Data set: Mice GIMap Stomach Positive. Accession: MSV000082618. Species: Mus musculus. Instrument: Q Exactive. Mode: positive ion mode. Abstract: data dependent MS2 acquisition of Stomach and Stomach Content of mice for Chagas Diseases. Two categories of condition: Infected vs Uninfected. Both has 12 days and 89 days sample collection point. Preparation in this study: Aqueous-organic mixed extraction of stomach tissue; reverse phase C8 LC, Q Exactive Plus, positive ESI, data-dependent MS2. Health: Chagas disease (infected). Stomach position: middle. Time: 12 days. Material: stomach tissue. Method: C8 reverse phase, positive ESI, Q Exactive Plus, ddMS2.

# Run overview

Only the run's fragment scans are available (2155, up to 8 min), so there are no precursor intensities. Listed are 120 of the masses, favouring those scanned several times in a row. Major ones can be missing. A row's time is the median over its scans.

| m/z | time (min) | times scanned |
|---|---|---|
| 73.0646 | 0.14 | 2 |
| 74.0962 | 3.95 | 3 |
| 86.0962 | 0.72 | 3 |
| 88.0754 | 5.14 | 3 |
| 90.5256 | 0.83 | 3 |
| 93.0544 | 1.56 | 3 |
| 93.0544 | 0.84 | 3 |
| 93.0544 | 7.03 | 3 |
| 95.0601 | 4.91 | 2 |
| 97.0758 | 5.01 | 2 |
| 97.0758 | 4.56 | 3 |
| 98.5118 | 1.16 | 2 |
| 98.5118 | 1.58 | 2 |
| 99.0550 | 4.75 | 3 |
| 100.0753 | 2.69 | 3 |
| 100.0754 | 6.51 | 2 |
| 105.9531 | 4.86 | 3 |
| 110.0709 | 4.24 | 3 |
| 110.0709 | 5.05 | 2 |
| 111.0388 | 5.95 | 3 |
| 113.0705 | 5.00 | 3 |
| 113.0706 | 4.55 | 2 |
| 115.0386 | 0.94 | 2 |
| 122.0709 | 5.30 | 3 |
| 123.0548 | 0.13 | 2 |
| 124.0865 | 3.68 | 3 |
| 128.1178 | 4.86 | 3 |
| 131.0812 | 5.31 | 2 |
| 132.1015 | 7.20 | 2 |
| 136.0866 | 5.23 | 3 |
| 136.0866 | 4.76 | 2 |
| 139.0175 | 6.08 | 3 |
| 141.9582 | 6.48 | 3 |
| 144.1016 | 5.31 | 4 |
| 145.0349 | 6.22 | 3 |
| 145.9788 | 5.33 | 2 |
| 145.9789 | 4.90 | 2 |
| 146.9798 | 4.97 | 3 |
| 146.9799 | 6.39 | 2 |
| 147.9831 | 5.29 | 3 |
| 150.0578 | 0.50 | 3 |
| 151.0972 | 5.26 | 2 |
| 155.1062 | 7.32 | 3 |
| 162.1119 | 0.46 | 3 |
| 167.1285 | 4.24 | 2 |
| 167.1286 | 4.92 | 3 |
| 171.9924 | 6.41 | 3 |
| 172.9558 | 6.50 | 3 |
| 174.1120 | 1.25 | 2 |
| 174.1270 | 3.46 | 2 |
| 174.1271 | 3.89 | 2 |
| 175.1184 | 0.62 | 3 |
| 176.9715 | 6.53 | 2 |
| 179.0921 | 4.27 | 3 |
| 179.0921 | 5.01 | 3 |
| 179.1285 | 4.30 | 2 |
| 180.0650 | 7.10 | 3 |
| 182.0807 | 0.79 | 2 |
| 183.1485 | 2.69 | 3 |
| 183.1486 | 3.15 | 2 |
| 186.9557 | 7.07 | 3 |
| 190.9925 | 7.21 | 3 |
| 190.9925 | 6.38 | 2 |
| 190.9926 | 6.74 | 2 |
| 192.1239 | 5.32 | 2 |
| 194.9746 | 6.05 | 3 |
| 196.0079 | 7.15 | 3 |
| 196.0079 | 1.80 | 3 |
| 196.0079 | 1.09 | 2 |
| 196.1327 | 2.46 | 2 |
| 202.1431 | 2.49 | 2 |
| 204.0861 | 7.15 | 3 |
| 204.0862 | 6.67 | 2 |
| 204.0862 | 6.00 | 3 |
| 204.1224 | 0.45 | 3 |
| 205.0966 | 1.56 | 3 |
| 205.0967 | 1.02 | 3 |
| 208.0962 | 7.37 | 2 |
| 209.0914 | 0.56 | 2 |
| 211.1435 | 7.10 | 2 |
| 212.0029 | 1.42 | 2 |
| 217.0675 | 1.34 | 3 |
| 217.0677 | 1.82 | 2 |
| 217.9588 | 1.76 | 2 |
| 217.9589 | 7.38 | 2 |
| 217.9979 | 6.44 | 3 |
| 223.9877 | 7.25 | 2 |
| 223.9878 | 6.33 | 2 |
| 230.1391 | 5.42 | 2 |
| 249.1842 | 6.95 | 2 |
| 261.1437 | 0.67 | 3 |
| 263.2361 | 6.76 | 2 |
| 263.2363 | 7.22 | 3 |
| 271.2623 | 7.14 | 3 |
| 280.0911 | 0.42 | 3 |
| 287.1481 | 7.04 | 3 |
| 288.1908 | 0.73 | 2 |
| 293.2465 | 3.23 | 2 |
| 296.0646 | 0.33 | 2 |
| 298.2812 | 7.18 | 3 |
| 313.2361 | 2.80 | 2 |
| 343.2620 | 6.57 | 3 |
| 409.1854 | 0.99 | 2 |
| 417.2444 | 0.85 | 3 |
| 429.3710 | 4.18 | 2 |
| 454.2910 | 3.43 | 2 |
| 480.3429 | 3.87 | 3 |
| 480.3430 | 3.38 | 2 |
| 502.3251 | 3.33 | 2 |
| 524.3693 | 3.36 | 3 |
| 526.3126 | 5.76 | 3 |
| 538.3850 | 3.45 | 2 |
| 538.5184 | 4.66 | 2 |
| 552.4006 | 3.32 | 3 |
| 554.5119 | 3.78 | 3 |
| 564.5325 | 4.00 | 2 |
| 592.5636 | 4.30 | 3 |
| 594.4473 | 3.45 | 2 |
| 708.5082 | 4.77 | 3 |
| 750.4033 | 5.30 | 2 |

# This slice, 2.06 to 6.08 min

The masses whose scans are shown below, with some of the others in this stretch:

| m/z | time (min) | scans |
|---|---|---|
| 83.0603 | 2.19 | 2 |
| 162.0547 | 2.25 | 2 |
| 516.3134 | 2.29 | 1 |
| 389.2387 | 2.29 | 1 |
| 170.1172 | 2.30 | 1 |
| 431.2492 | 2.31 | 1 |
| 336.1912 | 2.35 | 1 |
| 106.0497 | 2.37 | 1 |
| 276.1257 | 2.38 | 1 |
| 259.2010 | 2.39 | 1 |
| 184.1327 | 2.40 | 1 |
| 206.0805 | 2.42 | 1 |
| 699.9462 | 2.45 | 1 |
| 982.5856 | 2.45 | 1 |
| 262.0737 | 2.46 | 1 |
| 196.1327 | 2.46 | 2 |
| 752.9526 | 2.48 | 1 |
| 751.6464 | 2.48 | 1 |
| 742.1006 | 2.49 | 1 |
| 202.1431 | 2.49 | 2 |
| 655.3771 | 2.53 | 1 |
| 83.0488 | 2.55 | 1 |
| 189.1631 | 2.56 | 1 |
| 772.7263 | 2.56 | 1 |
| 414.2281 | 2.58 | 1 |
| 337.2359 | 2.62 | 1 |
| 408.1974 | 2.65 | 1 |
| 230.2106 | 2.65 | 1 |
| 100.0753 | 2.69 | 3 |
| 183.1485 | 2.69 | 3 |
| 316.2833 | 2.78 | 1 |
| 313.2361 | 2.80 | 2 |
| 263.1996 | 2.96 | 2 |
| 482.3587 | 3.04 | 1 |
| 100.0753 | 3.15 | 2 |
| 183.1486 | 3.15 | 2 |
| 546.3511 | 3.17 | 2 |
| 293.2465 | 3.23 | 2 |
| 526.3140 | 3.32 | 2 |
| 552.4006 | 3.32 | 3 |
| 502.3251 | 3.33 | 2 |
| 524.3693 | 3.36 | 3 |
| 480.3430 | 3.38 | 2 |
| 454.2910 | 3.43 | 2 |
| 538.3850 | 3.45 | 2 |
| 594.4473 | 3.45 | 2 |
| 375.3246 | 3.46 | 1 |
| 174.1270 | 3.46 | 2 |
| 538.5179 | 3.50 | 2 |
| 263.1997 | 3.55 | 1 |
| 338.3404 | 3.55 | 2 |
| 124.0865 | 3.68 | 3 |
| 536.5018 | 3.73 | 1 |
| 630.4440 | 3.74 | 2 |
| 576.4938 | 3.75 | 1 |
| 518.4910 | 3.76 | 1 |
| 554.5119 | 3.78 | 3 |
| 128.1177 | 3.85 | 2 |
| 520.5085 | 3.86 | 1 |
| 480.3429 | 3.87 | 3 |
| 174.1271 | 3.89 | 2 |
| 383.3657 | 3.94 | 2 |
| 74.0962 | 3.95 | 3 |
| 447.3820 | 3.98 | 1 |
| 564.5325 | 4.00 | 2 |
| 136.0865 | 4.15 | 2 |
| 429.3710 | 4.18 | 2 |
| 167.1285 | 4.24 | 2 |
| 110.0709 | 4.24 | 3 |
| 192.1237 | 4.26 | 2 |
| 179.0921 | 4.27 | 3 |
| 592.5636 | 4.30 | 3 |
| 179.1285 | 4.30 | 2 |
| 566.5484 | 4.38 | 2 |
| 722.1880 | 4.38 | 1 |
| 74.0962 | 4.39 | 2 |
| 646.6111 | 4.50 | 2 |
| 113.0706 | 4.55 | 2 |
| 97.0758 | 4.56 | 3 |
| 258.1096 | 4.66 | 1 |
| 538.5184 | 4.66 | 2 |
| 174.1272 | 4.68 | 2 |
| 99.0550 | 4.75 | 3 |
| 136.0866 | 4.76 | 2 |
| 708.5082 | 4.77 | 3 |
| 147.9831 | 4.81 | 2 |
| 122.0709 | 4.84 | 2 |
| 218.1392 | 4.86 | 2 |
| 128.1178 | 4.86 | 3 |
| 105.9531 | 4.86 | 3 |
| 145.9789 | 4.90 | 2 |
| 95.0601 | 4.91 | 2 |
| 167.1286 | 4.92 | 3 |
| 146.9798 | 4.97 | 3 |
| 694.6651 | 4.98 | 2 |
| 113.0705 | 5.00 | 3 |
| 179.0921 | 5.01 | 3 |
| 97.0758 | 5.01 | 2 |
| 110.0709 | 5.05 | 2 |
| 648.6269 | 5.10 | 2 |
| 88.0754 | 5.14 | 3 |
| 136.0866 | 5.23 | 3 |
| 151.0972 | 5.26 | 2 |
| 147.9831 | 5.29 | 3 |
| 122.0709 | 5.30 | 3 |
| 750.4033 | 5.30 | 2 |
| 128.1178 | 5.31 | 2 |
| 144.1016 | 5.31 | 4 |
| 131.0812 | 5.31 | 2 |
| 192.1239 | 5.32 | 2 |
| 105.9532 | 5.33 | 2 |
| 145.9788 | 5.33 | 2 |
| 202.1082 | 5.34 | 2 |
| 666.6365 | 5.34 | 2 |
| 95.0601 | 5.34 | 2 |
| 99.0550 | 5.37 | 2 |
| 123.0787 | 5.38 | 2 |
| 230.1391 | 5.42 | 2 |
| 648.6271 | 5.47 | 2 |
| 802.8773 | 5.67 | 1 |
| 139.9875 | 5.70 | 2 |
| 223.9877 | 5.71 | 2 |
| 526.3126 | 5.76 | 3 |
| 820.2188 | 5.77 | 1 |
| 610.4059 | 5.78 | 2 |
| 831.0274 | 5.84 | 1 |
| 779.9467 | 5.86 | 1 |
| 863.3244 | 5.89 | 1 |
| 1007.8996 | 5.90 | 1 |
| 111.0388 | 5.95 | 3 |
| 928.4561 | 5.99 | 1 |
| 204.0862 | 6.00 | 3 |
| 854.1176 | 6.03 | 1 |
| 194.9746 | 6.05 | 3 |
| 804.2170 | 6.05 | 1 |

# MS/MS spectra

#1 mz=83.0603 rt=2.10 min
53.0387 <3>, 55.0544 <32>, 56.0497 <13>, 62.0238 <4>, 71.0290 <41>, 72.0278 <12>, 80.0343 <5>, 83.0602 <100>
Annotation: Ion C4H7N2+, likely [M+H]+ of C4H6N2; structure open.

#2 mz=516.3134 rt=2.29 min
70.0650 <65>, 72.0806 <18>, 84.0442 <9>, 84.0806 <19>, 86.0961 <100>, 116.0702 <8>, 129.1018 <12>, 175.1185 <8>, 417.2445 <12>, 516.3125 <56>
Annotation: Ion C22H42N7O7+, likely [M+H]+ of C22H41N7O7; structure open. Estimated probability 0.82.

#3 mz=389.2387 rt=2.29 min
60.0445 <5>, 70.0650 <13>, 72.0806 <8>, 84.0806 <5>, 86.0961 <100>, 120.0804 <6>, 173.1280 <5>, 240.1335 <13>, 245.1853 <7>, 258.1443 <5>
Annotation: Ion C17H33N4O6+, likely [M+H]+ of C17H32N4O6; structure open. Estimated probability 0.97. Likely class: Polypeptides.

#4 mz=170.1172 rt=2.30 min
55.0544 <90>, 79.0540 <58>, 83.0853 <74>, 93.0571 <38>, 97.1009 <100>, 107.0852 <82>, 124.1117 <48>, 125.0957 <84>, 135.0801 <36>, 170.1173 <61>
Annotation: Assigned ions: 125.0957 C8H13O+, 107.0852 C8H11+, 97.1009 C7H13+, 83.0853 C6H11+, 79.0540 C6H7+, 55.0544 C4H7+. Composition C9H16NO2+; not identified further. Estimated probability 1.00.

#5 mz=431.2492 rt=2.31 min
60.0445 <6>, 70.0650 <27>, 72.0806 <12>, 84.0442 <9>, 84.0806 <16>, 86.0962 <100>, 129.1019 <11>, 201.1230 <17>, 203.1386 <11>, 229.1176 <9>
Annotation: Ion C19H35N4O7+, likely [M+H]+ of C19H34N4O7; structure open. Estimated probability 0.93.

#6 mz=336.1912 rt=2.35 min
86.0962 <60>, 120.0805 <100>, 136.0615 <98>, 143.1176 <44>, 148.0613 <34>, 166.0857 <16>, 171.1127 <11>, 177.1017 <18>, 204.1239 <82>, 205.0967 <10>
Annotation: Assigned ions: 120.0805 C8H10N+, 86.0962 C5H12N+. Ion C17H26N3O4+, likely [M+H]+ of C17H25N3O4; structure open. Estimated probability 0.96.
Structure candidates for C17H25N3O4 [M+H]+, most likely first:
Gly-Leu-Phe, CC(C)CC(NC(=O)CN)C(=O)NC(Cc1ccccc1)C(=O)O, p=9%
Gly-Phe-Leu, CC(C)CC(NC(=O)C(Cc1ccccc1)NC(=O)CN)C(=O)O, p=4%
none of these, p=87%

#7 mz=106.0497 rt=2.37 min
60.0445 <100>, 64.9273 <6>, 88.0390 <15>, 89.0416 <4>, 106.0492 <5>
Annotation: Ion C3H8NO3+, likely [M+H]+ of C3H7NO3; structure open. Estimated probability 0.99. Likely class: Carboxylic acids and derivatives.
Structure candidates for C3H7NO3 [M+H]+, most likely first:
SERINE, NC(CO)C(=O)O, p=41%
none of these, p=59%

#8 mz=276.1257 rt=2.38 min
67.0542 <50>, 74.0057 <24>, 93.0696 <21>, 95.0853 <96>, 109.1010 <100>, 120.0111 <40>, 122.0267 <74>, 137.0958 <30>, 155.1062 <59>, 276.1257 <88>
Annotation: Peaks explained: 155.1062 C9H15O2+, 122.0267 C3H8NO2S+, 120.0111 C3H6NO2S+, 109.1010 C8H13+, 95.0853 C7H11+, 67.0542 C5H7+. Composition C12H22NO4S+; not identified further. Estimated probability 0.99. Likely class: Carboxylic acids and derivatives.

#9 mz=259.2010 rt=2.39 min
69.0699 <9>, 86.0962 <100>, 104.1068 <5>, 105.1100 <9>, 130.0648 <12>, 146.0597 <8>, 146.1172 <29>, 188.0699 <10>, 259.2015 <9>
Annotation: Fragments: 146.1172 C7H16NO2+, 86.0962 C5H12N+. Ion C13H27N2O3+, likely [M+H]+ of C13H26N2O3; structure open. Estimated probability 0.98. Likely class: Carboxylic acids and derivatives.

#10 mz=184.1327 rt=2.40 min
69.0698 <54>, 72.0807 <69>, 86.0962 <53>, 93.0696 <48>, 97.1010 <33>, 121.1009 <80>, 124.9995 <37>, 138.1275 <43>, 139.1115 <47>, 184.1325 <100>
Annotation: Composition C10H18NO2+; not identified further. Estimated probability 1.00.

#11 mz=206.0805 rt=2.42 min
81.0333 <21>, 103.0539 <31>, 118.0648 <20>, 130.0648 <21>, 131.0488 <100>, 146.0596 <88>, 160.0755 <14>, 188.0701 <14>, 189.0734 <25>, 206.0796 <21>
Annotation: Composition C11H12NO3+; not identified further. Estimated probability 1.00.

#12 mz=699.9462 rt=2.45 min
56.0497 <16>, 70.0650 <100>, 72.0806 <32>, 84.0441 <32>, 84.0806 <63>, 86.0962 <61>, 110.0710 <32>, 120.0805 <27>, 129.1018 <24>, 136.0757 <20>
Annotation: By mass alone: 110.0710 C5H8N3+, 86.0962 C5H12N+, 84.0806 C5H10N+, 72.0806 C4H10N+, 70.0650 C4H8N+. Possible markers: 110.0710 (histidine immonium), 86.0962 (leucine or isoleucine immonium), 84.0806 (lysine or pipecolate immonium).

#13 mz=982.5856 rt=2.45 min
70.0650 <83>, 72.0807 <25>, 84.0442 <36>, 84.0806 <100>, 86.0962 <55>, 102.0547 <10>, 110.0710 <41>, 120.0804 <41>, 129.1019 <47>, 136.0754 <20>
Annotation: By mass alone: 129.1019 C6H13N2O+, 120.0804 C8H10N+, 86.0962 C5H12N+, 84.0806 C5H10N+, 70.0650 C4H8N+. Possible markers: 120.0804 (phenylalanine immonium), 86.0962 (leucine or isoleucine immonium), 84.0806 (lysine or pipecolate immonium).

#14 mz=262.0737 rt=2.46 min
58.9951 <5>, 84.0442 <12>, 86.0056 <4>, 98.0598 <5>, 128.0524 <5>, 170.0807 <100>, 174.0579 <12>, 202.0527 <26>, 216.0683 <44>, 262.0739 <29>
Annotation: Composition C10H16NO5S+; not identified further. Estimated probability 0.97.
Structure candidates for C10H17NO6S [M+H-H2O]+, most likely first:
O=C(O)CCCC(NC(CCS)C(=O)O)C(=O)O, p=6%
CSCCC(NC(CCC(=O)O)C(=O)O)C(=O)O, p=4%
none of these, p=90%

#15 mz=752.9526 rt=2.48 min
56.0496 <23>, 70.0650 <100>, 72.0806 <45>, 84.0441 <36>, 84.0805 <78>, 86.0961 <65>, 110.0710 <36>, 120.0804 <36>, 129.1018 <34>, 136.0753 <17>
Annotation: By mass alone: 86.0961 C5H12N+, 84.0805 C5H10N+, 84.0441 C4H6NO+, 72.0806 C4H10N+, 70.0650 C4H8N+. Possible markers: 86.0961 (leucine or isoleucine immonium), 84.0805 (lysine or pipecolate immonium), 84.0441 (glutamate or glutamine fragment).

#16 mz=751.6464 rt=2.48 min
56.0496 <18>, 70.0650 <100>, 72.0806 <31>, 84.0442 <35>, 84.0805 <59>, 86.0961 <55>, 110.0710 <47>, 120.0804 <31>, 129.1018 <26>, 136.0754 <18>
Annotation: By mass alone: 110.0710 C5H8N3+, 86.0961 C5H12N+, 84.0805 C5H10N+, 84.0442 C4H6NO+, 70.0650 C4H8N+. Possible markers: 110.0710 (histidine immonium), 86.0961 (leucine or isoleucine immonium), 84.0805 (lysine or pipecolate immonium).

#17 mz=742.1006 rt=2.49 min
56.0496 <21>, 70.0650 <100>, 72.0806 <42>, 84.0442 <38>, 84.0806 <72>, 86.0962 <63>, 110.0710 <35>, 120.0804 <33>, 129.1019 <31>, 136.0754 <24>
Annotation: By mass alone: 86.0962 C5H12N+, 84.0806 C5H10N+, 84.0442 C4H6NO+, 72.0806 C4H10N+, 70.0650 C4H8N+. Possible markers: 86.0962 (leucine or isoleucine immonium), 84.0806 (lysine or pipecolate immonium), 84.0442 (glutamate or glutamine fragment).

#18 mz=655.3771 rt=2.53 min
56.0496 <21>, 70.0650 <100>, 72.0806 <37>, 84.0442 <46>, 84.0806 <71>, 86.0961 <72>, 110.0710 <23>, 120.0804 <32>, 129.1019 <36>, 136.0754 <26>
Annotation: Tentative composition C34H51N6O7+. Another ion of the same compound would help confirm this. Estimated probability 0.65.

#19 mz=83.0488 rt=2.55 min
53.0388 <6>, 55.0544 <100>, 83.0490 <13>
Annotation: Composition C5H7O+; not identified further. Estimated probability 1.00.

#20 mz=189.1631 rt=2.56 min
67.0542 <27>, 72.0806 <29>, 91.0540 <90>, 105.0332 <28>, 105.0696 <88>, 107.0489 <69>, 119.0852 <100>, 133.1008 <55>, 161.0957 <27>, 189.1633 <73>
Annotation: Peaks explained: 119.0852 C9H11+, 91.0540 C7H7+. Composition C14H21+; not identified further. Estimated probability 1.00.

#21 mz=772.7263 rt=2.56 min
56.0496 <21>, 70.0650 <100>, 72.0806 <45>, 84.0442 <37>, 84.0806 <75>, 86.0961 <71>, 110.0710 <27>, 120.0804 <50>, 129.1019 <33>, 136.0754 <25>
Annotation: By mass alone: 120.0804 C8H10N+, 86.0961 C5H12N+, 84.0806 C5H10N+, 72.0806 C4H10N+, 70.0650 C4H8N+. Possible markers: 120.0804 (phenylalanine immonium), 86.0961 (leucine or isoleucine immonium), 84.0806 (lysine or pipecolate immonium).

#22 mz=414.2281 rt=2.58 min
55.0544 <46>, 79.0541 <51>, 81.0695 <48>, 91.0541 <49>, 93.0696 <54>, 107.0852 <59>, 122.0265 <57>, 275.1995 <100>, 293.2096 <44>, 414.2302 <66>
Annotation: Ion C21H36NO5S+, likely [M+H]+ of C21H35NO5S; structure open. Estimated probability 0.71.

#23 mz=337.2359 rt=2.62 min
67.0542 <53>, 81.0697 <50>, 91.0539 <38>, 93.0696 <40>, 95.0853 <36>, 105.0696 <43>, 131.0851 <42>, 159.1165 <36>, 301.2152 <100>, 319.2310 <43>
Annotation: Composition C20H33O4+; not identified further. Estimated probability 1.00.

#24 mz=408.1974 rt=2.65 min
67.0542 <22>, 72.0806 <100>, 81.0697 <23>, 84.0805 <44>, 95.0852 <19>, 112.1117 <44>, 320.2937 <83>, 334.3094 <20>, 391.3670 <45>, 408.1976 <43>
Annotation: By mass alone: 112.1117 C7H14N+, 84.0805 C5H10N+, 81.0697 C6H9+, 72.0806 C4H10N+, 67.0542 C5H7+. Possible markers: 84.0805 (lysine or pipecolate immonium).

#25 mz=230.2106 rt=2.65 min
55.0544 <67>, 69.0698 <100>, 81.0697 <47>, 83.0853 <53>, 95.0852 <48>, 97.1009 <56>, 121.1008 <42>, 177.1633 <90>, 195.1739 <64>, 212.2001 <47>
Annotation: Assigned ions: 177.1633 C13H21+, 69.0698 C5H9+. Ion C13H28NO2+, likely [M+H]+ of C13H27NO2; structure open. Estimated probability 0.81.
Structure candidates for C13H27NO2 [M+H]+, most likely first:
NC(=O)CCCCCCCCCCCCO (in silico), p=7%
13-amino-tridecanoic acid, NCCCCCCCCCCCCC(=O)O, p=5%
12-aminotridecanoic acid, CC(N)CCCCCCCCCCC(=O)O, p=5%
none of these, p=83%

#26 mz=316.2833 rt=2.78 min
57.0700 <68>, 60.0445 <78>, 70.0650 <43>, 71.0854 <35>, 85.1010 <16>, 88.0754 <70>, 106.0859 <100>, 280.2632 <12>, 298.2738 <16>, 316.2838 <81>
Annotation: Ion C18H38NO3+, likely [M+H]+ of C18H37NO3; structure open. Estimated probability 0.81.

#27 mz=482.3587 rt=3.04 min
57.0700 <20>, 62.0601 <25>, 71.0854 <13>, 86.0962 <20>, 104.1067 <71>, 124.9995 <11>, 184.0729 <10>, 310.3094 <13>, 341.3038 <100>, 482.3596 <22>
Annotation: Tentatively the lipid LPC O-16:0 (C24H52NO6P, [M+H]+). Estimated probability 0.62.

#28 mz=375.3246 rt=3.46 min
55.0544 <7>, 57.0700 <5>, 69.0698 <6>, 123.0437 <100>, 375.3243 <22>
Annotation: Assigned ions: 123.0437 C7H7O2+, 69.0698 C5H9+, 57.0700 C4H9+, 55.0544 C4H7+. Ion C25H43O2+, likely [M+H]+ of C25H42O2; structure open. Estimated probability 0.70.
Structure candidates for C25H42O2 [M+H]+, most likely first:
2-nonadec-1-enylbenzene-1,3-diol, CCCCCCCCCCCCCCCCCC=Cc1c(O)cccc1O, p=13%
2-nonadecylcyclohexa-2,5-diene-1,4-dione, CCCCCCCCCCCCCCCCCCCC1=CC(=O)C=CC1=O, p=3%
none of these, p=84%

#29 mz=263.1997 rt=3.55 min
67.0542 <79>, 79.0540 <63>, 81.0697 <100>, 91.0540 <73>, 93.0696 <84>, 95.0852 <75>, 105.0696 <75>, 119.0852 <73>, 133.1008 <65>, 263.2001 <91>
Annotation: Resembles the [M+H]+ spectrum of FA 20:4 (m/z 305.2475); the precursor differs by -C3H6. That gives C17H26O2 ([M+H]+). Likely change: C3H6 fewer (shorter chain). The scaffold is a hypothesis.

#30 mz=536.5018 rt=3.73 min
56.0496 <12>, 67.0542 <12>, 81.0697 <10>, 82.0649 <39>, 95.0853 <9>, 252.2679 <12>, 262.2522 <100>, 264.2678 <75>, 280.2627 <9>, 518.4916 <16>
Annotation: Fragment formulas: 264.2678 C18H34N+, 262.2522 C18H32N+, 82.0649 C5H8N+. [M+H]+ of Cer 34:2;O2, C34H65NO3 (rule-based lipid annotation).

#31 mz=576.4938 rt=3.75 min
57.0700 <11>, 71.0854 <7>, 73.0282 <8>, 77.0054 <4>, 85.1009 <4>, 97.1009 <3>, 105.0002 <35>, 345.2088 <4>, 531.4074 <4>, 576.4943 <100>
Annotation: Tentative composition C34H67NNaO4+. Another ion of the same compound would help confirm this.

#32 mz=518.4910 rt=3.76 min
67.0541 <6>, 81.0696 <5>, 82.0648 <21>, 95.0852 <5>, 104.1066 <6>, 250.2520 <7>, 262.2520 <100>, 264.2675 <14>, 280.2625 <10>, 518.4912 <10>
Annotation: Elutes with scan 30, and the two masses fit one molecule, C34H65NO3, as [M+H]+ there and [M+H-H2O]+ here. That would make the ion C34H64NO2+.

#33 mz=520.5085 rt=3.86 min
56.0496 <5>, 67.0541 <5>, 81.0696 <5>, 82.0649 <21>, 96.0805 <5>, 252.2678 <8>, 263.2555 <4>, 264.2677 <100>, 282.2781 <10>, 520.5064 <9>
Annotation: Composition C34H66NO2+; not identified further. Estimated probability 1.00. Likely class: Sphingolipids.

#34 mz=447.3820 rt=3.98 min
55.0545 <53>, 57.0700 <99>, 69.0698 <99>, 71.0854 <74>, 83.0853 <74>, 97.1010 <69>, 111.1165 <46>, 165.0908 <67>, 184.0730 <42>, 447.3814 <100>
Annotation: The ion is best explained as C29H51O3+.

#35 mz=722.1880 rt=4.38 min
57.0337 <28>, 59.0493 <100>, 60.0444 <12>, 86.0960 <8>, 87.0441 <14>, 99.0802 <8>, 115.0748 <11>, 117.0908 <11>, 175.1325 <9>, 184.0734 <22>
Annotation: By mass alone: 115.0748 C6H11O2+, 87.0441 C4H7O2+, 60.0444 C2H6NO+, 59.0493 C3H7O+, 57.0337 C3H5O+.

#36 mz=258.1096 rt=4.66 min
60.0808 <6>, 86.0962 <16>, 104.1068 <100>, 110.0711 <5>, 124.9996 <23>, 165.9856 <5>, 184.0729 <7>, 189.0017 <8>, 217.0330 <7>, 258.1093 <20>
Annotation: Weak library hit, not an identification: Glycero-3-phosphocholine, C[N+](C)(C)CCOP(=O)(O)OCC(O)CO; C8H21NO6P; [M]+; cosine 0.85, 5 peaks. Formula candidates: C8H21NO6P+ 0.38. By mass alone: 104.1068 C5H14NO+, 86.0962 C5H12N+, 60.0808 C3H10N+. Possible markers: 104.1068 (choline).

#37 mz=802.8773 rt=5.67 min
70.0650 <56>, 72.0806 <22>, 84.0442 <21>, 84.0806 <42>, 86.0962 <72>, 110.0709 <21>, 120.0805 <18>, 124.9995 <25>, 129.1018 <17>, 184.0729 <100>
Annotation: By mass alone: 110.0709 C5H8N3+, 86.0962 C5H12N+, 84.0806 C5H10N+, 72.0806 C4H10N+, 70.0650 C4H8N+. Possible markers: 110.0709 (histidine immonium), 84.0806 (lysine or pipecolate immonium), 70.0650 (proline immonium).

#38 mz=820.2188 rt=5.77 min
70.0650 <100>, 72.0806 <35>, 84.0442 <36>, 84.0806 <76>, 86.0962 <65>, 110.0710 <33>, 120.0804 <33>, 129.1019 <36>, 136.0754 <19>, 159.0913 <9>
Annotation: By mass alone: 129.1019 C6H13N2O+, 86.0962 C5H12N+, 84.0806 C5H10N+, 84.0442 C4H6NO+, 70.0650 C4H8N+. Possible markers: 84.0806 (lysine or pipecolate immonium), 84.0442 (glutamate or glutamine fragment), 70.0650 (proline immonium).

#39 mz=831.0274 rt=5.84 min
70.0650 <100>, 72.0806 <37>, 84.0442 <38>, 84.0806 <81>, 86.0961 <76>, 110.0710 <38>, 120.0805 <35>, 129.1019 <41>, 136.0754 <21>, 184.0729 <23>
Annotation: By mass alone: 129.1019 C6H13N2O+, 86.0961 C5H12N+, 84.0806 C5H10N+, 84.0442 C4H6NO+, 70.0650 C4H8N+. Possible markers: 84.0806 (lysine or pipecolate immonium), 84.0442 (glutamate or glutamine fragment), 70.0650 (proline immonium).

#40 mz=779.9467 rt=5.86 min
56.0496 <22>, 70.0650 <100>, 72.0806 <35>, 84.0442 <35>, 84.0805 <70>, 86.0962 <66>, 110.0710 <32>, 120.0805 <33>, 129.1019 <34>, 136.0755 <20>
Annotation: By mass alone: 86.0962 C5H12N+, 84.0805 C5H10N+, 84.0442 C4H6NO+, 72.0806 C4H10N+, 70.0650 C4H8N+. Possible markers: 84.0805 (lysine or pipecolate immonium), 84.0442 (glutamate or glutamine fragment), 70.0650 (proline immonium).

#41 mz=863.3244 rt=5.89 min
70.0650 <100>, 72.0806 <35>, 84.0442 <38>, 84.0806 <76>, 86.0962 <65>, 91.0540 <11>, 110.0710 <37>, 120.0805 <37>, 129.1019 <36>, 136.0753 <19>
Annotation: By mass alone: 110.0710 C5H8N3+, 86.0962 C5H12N+, 84.0806 C5H10N+, 84.0442 C4H6NO+, 70.0650 C4H8N+. Possible markers: 110.0710 (histidine immonium), 86.0962 (leucine or isoleucine immonium), 84.0806 (lysine or pipecolate immonium).

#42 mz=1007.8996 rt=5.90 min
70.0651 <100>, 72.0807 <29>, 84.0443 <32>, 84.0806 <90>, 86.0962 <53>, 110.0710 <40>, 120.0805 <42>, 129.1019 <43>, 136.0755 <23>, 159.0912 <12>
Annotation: By mass alone: 129.1019 C6H13N2O+, 120.0805 C8H10N+, 86.0962 C5H12N+, 84.0806 C5H10N+, 70.0651 C4H8N+. Possible markers: 120.0805 (phenylalanine immonium), 86.0962 (leucine or isoleucine immonium), 84.0806 (lysine or pipecolate immonium).

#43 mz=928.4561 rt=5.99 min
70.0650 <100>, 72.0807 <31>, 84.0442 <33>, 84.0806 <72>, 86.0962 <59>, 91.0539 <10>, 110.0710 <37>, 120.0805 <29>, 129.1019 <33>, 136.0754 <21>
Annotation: By mass alone: 129.1019 C6H13N2O+, 110.0710 C5H8N3+, 86.0962 C5H12N+, 84.0806 C5H10N+, 70.0650 C4H8N+. Possible markers: 110.0710 (histidine immonium), 86.0962 (leucine or isoleucine immonium), 84.0806 (lysine or pipecolate immonium).

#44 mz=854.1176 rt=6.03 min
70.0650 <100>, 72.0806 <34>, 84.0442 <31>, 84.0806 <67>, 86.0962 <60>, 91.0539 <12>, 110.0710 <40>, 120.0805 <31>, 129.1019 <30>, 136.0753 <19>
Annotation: By mass alone: 110.0710 C5H8N3+, 86.0962 C5H12N+, 84.0806 C5H10N+, 72.0806 C4H10N+, 70.0650 C4H8N+. Possible markers: 110.0710 (histidine immonium), 86.0962 (leucine or isoleucine immonium), 84.0806 (lysine or pipecolate immonium).

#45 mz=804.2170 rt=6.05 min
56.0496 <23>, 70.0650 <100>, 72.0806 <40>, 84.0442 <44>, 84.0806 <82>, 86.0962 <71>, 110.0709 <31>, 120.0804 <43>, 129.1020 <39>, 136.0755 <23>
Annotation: By mass alone: 120.0804 C8H10N+, 86.0962 C5H12N+, 84.0806 C5H10N+, 84.0442 C4H6NO+, 70.0650 C4H8N+. Possible markers: 120.0804 (phenylalanine immonium), 84.0806 (lysine or pipecolate immonium), 84.0442 (glutamate or glutamine fragment).

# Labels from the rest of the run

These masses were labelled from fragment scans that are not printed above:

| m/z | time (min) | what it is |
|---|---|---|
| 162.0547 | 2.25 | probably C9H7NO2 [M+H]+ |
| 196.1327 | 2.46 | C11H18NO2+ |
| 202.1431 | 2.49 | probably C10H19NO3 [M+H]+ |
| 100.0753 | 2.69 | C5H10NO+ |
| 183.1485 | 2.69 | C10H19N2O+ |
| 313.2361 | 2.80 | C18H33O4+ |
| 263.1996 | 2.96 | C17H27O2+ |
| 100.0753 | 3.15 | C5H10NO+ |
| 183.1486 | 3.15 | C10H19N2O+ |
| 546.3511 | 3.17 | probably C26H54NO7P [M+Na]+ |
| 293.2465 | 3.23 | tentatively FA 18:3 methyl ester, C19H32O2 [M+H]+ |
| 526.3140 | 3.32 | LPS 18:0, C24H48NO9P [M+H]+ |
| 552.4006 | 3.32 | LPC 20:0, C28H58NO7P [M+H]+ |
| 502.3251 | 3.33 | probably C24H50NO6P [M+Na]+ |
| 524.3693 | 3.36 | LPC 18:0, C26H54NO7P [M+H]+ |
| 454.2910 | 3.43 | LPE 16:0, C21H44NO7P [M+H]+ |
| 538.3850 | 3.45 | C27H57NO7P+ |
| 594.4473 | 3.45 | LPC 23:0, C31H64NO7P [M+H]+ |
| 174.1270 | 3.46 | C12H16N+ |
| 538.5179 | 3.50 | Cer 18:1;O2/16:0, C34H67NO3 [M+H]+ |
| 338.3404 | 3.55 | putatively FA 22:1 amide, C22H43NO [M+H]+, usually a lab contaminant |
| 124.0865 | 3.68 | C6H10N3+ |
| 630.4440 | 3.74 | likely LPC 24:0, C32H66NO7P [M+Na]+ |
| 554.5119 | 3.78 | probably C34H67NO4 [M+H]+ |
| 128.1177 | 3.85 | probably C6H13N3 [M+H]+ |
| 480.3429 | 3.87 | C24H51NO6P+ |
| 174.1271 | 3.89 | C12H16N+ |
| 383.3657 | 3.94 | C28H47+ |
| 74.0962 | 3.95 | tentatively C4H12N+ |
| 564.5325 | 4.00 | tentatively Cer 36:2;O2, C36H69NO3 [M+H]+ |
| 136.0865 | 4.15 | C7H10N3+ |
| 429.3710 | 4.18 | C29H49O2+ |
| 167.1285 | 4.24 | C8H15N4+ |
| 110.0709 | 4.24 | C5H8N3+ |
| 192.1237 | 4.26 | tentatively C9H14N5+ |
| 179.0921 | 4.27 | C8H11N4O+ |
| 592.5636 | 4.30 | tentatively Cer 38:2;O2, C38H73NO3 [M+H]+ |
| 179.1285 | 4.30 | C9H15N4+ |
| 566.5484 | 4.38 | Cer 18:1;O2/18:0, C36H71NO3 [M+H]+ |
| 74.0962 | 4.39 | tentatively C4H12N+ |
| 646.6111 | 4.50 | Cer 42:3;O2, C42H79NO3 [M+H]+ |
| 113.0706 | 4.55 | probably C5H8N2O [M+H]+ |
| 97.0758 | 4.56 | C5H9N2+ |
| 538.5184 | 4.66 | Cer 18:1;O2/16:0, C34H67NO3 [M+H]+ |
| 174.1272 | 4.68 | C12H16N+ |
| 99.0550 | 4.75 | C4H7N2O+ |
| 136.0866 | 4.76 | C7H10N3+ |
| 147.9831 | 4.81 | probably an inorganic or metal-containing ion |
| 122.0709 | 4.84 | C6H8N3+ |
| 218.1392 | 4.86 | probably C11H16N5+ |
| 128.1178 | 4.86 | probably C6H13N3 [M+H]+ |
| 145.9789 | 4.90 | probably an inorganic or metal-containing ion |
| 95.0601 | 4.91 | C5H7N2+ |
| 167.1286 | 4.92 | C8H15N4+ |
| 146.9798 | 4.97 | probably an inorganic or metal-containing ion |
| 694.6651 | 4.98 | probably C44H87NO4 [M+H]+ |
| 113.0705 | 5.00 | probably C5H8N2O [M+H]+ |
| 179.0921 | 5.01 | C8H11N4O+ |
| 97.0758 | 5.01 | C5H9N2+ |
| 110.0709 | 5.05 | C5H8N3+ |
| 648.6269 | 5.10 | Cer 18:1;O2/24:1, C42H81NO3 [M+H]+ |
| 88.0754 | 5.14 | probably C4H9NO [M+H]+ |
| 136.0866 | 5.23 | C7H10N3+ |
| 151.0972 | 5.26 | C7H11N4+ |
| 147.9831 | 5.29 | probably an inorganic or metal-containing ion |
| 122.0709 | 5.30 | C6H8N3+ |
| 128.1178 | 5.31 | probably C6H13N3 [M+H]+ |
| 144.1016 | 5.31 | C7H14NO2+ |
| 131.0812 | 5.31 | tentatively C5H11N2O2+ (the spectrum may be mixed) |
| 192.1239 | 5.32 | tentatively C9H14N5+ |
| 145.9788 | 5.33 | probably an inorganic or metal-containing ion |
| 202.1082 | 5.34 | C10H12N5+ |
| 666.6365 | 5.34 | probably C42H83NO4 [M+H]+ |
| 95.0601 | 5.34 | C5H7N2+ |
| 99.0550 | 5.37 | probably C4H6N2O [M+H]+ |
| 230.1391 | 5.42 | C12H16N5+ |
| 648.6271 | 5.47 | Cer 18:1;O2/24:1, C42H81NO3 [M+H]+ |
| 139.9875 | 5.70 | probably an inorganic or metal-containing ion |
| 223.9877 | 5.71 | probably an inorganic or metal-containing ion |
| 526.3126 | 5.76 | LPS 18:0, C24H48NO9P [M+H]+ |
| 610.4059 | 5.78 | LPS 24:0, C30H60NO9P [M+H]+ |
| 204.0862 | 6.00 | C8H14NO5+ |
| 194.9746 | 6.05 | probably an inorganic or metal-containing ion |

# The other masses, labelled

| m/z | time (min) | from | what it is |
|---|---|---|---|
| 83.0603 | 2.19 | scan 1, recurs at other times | probably C4H6N2 [M+H]+ (perhaps background, or a peak's tail) |
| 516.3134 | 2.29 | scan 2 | probably C22H41N7O7 [M+H]+ |
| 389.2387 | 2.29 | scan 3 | probably C17H32N4O6 [M+H]+ |
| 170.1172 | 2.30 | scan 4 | C9H16NO2+ |
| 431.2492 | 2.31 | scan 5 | probably C19H34N4O7 [M+H]+ |
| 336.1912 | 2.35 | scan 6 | probably C17H25N3O4 [M+H]+ |
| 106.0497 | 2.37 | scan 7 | probably C3H7NO3 [M+H]+ |
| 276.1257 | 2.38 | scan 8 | C12H22NO4S+ |
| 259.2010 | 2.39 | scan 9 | probably C13H26N2O3 [M+H]+ |
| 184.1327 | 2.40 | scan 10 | C10H18NO2+ |
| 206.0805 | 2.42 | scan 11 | C11H12NO3+ |
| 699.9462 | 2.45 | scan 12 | unlabelled |
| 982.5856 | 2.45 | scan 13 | unlabelled |
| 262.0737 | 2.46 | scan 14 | C10H16NO5S+ |
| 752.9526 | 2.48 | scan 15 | unlabelled |
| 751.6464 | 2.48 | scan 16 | unlabelled |
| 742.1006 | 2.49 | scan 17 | unlabelled |
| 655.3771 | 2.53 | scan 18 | tentatively C34H51N6O7+ |
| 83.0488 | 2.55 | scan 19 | C5H7O+ |
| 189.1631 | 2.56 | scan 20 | C14H21+ |
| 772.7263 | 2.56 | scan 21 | unlabelled |
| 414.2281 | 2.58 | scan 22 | probably C21H35NO5S [M+H]+ |
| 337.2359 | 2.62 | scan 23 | C20H33O4+ |
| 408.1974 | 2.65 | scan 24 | unlabelled |
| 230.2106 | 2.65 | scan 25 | probably C13H27NO2 [M+H]+ |
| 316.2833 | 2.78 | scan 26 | probably C18H37NO3 [M+H]+ |
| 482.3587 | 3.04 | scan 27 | tentatively LPC O-16:0, C24H52NO6P [M+H]+ |
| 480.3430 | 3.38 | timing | probably [M+H]+ of the molecule that gives 502.3251 (C24H50NO6P) |
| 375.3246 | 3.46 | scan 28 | probably C25H42O2 [M+H]+ |
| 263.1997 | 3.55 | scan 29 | probably C17H26O2 [M+H]+ |
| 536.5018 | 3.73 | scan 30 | Cer 34:2;O2, C34H65NO3 [M+H]+ |
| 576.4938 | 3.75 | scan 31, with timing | probably [M+Na]+ of the molecule that gives 554.5119 (C34H67NO4) |
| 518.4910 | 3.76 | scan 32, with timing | probably [M+H-H2O]+ of the molecule that gives 536.5018 (Cer 34:2;O2) |
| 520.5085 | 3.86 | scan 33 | C34H66NO2+ |
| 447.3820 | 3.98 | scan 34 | C29H51O3+ |
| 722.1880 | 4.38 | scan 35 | unlabelled |
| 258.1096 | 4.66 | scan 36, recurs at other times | unlabelled (perhaps background, or a peak's tail) |
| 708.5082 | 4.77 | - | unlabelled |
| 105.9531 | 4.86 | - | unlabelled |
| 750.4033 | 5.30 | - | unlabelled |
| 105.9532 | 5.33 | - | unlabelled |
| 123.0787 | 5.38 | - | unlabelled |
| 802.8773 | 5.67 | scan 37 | unlabelled |
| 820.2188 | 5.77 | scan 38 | unlabelled |
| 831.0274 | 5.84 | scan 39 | unlabelled |
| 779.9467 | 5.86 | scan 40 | unlabelled |
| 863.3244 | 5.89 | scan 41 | unlabelled |
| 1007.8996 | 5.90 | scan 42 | unlabelled |
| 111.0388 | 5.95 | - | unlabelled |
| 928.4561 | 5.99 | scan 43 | unlabelled |
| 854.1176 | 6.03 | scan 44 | unlabelled |
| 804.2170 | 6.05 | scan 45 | unlabelled |

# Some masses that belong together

- At 3.33 min, 2 masses probably come from one molecule, C24H50NO6P: 502.3251 [M+Na]+ and 480.3430 [M+H]+.
- At 3.73 min, 2 masses probably come from one molecule, Cer 34:2;O2 (C34H65NO3): 536.5018 [M+H]+ and 518.4910 [M+H-H2O]+.
- At 3.78 min, 2 masses probably come from one molecule, C34H67NO4: 554.5119 [M+H]+ and 576.4938 [M+Na]+.